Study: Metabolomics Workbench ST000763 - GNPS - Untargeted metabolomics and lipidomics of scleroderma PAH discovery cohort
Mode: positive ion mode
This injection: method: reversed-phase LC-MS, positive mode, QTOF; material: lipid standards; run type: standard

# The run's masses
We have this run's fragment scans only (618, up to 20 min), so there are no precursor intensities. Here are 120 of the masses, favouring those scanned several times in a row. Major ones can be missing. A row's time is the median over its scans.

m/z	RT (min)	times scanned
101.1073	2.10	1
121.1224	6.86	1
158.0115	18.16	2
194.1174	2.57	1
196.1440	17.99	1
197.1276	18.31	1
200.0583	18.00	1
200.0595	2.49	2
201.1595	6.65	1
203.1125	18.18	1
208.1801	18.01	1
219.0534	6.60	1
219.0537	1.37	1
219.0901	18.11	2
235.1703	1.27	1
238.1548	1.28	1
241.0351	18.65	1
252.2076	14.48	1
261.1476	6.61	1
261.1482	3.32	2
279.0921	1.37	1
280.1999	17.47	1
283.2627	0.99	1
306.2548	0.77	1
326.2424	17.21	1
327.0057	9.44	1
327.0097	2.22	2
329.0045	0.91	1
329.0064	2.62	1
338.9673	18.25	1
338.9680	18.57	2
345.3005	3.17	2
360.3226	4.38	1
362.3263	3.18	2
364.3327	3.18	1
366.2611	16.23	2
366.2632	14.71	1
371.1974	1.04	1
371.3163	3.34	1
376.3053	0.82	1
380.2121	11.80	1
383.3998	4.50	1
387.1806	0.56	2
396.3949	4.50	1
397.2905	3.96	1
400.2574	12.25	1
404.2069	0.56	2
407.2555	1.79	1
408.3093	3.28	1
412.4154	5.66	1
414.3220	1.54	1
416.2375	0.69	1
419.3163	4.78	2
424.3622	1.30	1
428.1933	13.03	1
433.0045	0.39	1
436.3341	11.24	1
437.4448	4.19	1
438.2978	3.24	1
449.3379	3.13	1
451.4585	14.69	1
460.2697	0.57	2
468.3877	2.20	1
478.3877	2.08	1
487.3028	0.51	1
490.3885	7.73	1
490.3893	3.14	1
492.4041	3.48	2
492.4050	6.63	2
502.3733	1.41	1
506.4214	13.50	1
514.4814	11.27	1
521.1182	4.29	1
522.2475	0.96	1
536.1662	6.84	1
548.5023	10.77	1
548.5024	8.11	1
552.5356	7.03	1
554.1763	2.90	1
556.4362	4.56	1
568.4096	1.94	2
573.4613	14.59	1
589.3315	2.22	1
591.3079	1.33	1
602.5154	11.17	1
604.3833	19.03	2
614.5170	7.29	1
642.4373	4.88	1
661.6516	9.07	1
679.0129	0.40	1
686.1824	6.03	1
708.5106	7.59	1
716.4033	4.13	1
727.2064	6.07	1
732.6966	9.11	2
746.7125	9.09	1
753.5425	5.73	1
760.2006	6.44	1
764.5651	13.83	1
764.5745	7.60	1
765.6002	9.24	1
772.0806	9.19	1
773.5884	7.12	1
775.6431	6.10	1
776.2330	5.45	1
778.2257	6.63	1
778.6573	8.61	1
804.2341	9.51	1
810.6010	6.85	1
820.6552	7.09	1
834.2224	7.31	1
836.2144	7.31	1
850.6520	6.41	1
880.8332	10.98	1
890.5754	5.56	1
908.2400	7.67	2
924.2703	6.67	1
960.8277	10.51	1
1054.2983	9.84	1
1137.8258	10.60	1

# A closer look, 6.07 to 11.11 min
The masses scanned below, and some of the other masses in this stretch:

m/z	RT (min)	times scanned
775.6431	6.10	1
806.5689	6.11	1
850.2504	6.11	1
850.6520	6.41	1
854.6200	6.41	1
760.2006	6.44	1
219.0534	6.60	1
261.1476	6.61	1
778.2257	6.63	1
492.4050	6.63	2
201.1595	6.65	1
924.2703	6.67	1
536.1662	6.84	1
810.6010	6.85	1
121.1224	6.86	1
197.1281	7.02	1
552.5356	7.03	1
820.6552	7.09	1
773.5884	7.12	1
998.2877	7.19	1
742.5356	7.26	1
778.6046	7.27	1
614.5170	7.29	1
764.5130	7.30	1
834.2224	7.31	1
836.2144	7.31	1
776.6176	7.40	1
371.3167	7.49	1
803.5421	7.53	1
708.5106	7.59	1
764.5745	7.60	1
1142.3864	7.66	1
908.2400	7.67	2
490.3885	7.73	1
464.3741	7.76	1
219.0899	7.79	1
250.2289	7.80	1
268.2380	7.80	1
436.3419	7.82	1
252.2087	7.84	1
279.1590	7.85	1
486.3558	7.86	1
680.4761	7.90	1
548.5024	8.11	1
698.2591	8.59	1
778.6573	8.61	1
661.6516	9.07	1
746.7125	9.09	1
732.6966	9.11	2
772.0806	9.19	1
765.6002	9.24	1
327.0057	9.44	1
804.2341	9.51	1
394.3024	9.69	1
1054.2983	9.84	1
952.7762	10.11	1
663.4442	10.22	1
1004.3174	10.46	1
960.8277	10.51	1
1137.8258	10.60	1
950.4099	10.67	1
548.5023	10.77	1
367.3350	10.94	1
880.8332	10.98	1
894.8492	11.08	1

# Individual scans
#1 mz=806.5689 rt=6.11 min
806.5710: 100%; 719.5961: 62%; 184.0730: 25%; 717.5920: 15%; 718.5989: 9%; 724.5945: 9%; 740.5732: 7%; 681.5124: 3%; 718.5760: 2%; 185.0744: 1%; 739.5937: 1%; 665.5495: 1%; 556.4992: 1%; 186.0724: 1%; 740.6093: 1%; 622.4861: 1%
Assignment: Tentative composition C46H81NO8P+.

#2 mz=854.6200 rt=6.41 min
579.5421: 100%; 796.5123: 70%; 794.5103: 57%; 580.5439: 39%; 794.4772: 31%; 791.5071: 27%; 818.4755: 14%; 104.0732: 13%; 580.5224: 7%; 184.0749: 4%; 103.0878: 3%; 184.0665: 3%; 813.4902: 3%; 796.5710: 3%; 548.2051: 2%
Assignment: Tentative composition C48H87NO9P+. What was isolated is the M+2 isotope of that ion.

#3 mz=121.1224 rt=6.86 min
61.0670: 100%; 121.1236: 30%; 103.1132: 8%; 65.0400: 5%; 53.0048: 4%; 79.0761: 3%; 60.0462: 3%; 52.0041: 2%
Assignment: Tentative composition C6H17O2+. Much of the strong signal is not assigned to this ion.

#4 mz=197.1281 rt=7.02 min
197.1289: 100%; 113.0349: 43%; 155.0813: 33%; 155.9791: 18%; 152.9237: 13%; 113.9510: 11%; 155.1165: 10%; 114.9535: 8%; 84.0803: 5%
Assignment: Tentative composition C10H17N2O2+. This spectrum alone may not be enough to confirm it.
Assigned peaks: 84.0803 C5H10N+; 113.0349 C4H5N2O2+; 155.0813 C7H11N2O2+; 197.1289 precursor

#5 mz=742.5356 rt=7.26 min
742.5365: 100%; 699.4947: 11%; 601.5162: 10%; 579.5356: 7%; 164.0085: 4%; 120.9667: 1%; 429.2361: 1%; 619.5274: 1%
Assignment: A weak lead: PE 34:0, C39H78NO8P, [M+Na]+.
Assigned peaks: 164.0085 C2H8NNaO4P+; 429.2361 C20H39NaO6P+; 601.5162 C37H70NaO4+; 619.5274 C37H72NaO5+; 699.4947 C37H73NaO8P+; 742.5365 precursor

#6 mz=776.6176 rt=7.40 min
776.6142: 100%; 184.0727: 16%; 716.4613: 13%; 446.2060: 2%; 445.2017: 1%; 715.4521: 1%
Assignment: Level 3: PC 35:0 | C43H86NO8P | [M+H]+.
Assigned peaks: 184.0727 C5H15NO4P+; 776.6142 precursor

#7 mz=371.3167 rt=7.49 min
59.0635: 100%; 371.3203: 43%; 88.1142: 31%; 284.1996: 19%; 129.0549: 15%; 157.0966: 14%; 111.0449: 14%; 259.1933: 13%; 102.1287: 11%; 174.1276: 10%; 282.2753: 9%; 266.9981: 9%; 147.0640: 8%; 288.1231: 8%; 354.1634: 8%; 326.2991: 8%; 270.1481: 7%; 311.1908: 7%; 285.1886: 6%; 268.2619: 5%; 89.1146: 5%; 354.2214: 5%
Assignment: Ion formula C22H43O4+; adduct and structure open. A better scan would help confirm this.

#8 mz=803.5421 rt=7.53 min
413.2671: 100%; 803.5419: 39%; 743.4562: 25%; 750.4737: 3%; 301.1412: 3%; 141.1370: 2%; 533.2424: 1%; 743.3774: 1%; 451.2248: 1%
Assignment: Ion formula C48H76NaO8+; adduct and structure open.

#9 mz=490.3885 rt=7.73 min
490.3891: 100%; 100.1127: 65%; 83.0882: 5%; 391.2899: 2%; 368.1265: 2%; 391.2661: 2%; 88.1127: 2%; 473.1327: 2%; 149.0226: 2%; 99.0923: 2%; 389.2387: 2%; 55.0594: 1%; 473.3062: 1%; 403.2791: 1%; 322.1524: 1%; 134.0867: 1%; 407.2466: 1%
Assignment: Likely formula C30H51NO4 ([M+H]+, ion C30H52NO4+). A better scan would help confirm this.
Assigned peaks: 100.1127 C6H14N+; 490.3891 precursor

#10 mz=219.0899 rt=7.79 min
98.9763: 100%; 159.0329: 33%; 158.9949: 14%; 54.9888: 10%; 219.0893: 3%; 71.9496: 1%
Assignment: Likely metal adduct ion.

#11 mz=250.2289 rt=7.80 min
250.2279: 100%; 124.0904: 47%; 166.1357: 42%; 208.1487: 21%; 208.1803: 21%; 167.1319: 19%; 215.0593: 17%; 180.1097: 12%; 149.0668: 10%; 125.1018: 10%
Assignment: Tentative composition C15H28N3+. A better scan would help confirm this.

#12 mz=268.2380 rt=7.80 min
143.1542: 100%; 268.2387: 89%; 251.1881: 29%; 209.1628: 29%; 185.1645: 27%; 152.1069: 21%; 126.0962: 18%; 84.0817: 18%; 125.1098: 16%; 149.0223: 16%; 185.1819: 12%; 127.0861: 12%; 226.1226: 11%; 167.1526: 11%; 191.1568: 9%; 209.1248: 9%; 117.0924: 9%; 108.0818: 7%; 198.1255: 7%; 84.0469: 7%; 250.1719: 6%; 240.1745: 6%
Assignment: Low-mass fragments fit 143.1542 C8H19N2+, 108.0818 C7H10N+, 84.0817 C5H10N+. Candidate ion formulas, none certain: C15H30N3O+, score 0.11. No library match.

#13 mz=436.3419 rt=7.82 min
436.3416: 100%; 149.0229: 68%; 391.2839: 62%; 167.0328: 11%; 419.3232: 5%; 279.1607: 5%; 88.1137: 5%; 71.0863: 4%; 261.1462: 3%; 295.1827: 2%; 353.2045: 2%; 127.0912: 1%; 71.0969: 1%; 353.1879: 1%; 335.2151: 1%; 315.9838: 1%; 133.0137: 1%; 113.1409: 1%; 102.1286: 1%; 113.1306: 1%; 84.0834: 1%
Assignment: Ion formula C26H46NO4+; adduct and structure open. Class: Benzene and substituted derivatives. A better scan would help confirm this.
Assigned peaks: 71.0863 C5H11+; 149.0229 C8H5O3+; 279.1607 C16H23O4+; 391.2839 C24H39O4+; 436.3416 precursor

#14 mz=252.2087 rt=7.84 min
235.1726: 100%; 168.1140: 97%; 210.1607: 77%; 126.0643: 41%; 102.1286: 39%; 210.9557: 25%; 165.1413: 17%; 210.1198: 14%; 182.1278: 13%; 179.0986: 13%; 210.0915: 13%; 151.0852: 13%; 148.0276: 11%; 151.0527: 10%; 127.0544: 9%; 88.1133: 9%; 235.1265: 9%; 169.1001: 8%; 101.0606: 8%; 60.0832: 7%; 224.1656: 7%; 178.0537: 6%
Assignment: Low-mass fragments fit 102.1286 C6H16N+. Formula: undetermined. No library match.

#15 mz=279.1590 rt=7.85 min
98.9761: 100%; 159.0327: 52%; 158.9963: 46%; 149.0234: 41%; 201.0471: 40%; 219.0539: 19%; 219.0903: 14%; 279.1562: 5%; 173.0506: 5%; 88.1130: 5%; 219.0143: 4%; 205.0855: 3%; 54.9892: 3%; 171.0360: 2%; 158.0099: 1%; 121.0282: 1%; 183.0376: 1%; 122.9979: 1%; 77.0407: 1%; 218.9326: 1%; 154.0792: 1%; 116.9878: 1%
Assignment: Likely calcium adduct ion: CaC10H27N2O4+.

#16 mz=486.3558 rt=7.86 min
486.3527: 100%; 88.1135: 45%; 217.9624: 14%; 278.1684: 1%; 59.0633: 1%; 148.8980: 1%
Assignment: Tentative composition C28H49NNaO4+. This ion alone may not settle the call.

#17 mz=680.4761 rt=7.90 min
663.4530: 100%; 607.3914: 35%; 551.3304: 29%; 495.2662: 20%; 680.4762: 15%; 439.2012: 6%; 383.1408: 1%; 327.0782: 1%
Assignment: [M+NH4]+ of C42H63O4P, probably Tris(2,4-di-tert-butylphenyl)phosphate, CC(C)(C)c1ccc(OP(=O)(Oc2ccc(C(C)(C)C)cc2C(C)(C)C)Oc2ccc(C(C)(C)C)cc2C(C)(C)C)c(C(C)(C)C)c1. Class: Organic phosphoric acids and derivatives.
Assigned peaks: 439.2012 C26H32O4P+; 495.2662 C30H40O4P+; 551.3304 C34H48O4P+; 607.3914 C38H56O4P+; 663.4530 C42H64O4P+; 680.4762 precursor
Candidates for C42H63O4P [M+NH4]+, with the chance of each: 73% Tris(2,4-di-tert-butylphenyl)phosphate, CC(C)(C)c1ccc(OP(=O)(Oc2ccc(C(C)(C)C)cc2C(C)(C)C)Oc2ccc(C(C)(C)C)cc2C(C)(C)C)c(C(C)(C)C)c1; 4% tris(3,5-ditert-butylphenyl) phosphate, CC(C)(C)c1cc(OP(=O)(Oc2cc(C(C)(C)C)cc(C(C)(C)C)c2)Oc2cc(C(C)(C)C)cc(C(C)(C)C)c2)cc(C(C)(C)C)c1; 23% something else

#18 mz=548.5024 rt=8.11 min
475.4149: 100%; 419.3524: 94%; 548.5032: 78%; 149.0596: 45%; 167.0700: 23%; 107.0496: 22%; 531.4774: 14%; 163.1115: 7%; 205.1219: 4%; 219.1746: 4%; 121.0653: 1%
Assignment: [M+NH4]+ of C35H62O3; probably Irganox 1076, CCCCCCCCCCCCCCCCCCOC(=O)CCc1cc(C(C)(C)C)c(O)c(C(C)(C)C)c1 or a near isomer. Class: Fatty Acyls.
Assigned peaks: 107.0496 C7H7O+; 149.0596 C9H9O2+; 163.1115 C11H15O+; 167.0700 C9H11O3+; 205.1219 C13H17O2+; 419.3524 C27H47O3+; 475.4149 C31H55O3+; 531.4774 C35H63O3+; 548.5032 precursor
Candidates for C35H62O3 [M+NH4]+, with the chance of each: 39% Irganox 1076, CCCCCCCCCCCCCCCCCCOC(=O)CCc1cc(C(C)(C)C)c(O)c(C(C)(C)C)c1; 3% octadecyl 3-(2,3-ditert-butyl-4-hydroxyphenyl)propanoate, CCCCCCCCCCCCCCCCCCOC(=O)CCc1ccc(O)c(C(C)(C)C)c1C(C)(C)C; 58% something else

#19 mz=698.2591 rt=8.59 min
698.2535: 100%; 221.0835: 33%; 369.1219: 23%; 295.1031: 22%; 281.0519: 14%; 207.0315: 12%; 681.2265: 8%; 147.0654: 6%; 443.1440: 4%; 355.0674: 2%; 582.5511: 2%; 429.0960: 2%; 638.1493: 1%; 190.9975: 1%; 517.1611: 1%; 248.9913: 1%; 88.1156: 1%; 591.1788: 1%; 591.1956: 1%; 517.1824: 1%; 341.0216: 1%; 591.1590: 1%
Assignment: Likely siloxane background ion.

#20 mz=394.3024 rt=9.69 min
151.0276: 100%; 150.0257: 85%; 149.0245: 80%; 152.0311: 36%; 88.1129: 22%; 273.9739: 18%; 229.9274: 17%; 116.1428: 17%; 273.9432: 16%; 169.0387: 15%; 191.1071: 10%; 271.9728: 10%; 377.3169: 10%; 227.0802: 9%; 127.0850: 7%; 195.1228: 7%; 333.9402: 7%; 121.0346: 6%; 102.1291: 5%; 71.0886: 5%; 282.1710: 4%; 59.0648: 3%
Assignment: Low-mass fragments fit 116.1428 C7H18N+, 88.1129 C5H14N+. Formula: undetermined. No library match.

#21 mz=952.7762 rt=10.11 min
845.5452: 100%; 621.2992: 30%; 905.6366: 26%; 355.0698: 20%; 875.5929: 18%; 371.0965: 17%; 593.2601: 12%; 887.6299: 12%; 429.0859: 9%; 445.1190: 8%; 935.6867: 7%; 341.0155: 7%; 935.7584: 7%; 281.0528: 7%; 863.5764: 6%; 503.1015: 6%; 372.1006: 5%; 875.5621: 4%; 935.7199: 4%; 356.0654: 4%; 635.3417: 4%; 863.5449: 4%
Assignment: Tentative composition C63H102NO5+. This ion alone may not settle the call.

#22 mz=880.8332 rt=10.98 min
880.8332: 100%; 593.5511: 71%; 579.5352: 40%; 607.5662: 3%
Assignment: Likely formula C55H106O6 ([M+NH4]+, ion C55H110NO6+). Class: Glycerolipids.
Assigned peaks: 579.5352 C37H71O4+; 593.5511 C38H73O4+; 607.5662 C39H75O4+; 880.8332 precursor

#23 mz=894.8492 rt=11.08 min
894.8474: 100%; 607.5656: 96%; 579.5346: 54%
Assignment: Likely formula C56H108O6 ([M+NH4]+, ion C56H112NO6+). Class: Glycerolipids.
Assigned peaks: 579.5346 C37H71O4+; 607.5656 C39H75O4+; 894.8474 precursor

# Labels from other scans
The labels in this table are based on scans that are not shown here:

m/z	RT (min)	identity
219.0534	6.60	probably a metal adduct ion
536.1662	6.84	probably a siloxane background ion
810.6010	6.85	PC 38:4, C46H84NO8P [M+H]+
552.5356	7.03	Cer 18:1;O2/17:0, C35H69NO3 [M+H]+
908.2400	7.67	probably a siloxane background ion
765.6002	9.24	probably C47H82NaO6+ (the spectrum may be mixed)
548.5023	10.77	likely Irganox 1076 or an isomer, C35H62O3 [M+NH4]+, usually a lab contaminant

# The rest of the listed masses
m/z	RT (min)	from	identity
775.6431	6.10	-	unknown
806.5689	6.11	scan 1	tentatively C46H81NO8P+
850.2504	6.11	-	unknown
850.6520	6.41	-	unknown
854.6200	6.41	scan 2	perhaps an isotope peak of C48H87NO9P+
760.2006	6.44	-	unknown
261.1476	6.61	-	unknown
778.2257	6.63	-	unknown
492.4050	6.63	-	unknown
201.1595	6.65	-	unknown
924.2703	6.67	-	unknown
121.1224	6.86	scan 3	tentatively C6H17O2+ (the spectrum may be mixed)
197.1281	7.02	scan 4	tentatively C10H17N2O2+
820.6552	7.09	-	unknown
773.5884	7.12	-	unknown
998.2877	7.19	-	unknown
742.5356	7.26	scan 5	tentatively PE 34:0, C39H78NO8P [M+Na]+
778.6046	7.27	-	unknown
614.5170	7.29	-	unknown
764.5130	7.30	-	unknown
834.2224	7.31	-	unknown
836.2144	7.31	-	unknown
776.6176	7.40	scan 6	PC 35:0, C43H86NO8P [M+H]+
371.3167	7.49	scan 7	probably C22H43O4+
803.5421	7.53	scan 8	C48H76NaO8+
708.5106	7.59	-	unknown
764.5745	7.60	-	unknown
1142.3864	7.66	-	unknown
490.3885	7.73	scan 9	probably C30H51NO4 [M+H]+
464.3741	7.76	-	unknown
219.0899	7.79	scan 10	probably a metal adduct ion
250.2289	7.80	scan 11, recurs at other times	tentatively C15H28N3+ (perhaps background, or a peak's tail)
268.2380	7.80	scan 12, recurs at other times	unknown (perhaps background, or a peak's tail)
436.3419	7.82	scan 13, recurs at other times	probably C26H46NO4+ (perhaps background, or a peak's tail)
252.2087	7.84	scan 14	unknown
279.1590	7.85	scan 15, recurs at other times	probably a calcium adduct ion (perhaps background, or a peak's tail)
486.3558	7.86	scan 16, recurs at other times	tentatively C28H49NNaO4+ (perhaps background, or a peak's tail)
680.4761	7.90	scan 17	likely Tris(2,4-di-tert-butylphenyl)phosphate, C42H63O4P [M+NH4]+, usually a lab contaminant
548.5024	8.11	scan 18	likely Irganox 1076 or an isomer, C35H62O3 [M+NH4]+, usually a lab contaminant
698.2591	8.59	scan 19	probably a siloxane background ion
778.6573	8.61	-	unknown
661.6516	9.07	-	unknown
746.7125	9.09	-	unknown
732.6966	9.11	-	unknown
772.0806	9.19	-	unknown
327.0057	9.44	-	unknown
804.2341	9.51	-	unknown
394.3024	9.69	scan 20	unknown
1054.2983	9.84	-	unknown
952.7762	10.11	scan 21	tentatively C63H102NO5+
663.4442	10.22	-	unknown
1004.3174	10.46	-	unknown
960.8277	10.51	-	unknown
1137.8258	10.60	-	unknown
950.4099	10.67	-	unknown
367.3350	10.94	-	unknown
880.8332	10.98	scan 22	probably C55H106O6 [M+NH4]+
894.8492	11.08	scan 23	probably C56H108O6 [M+NH4]+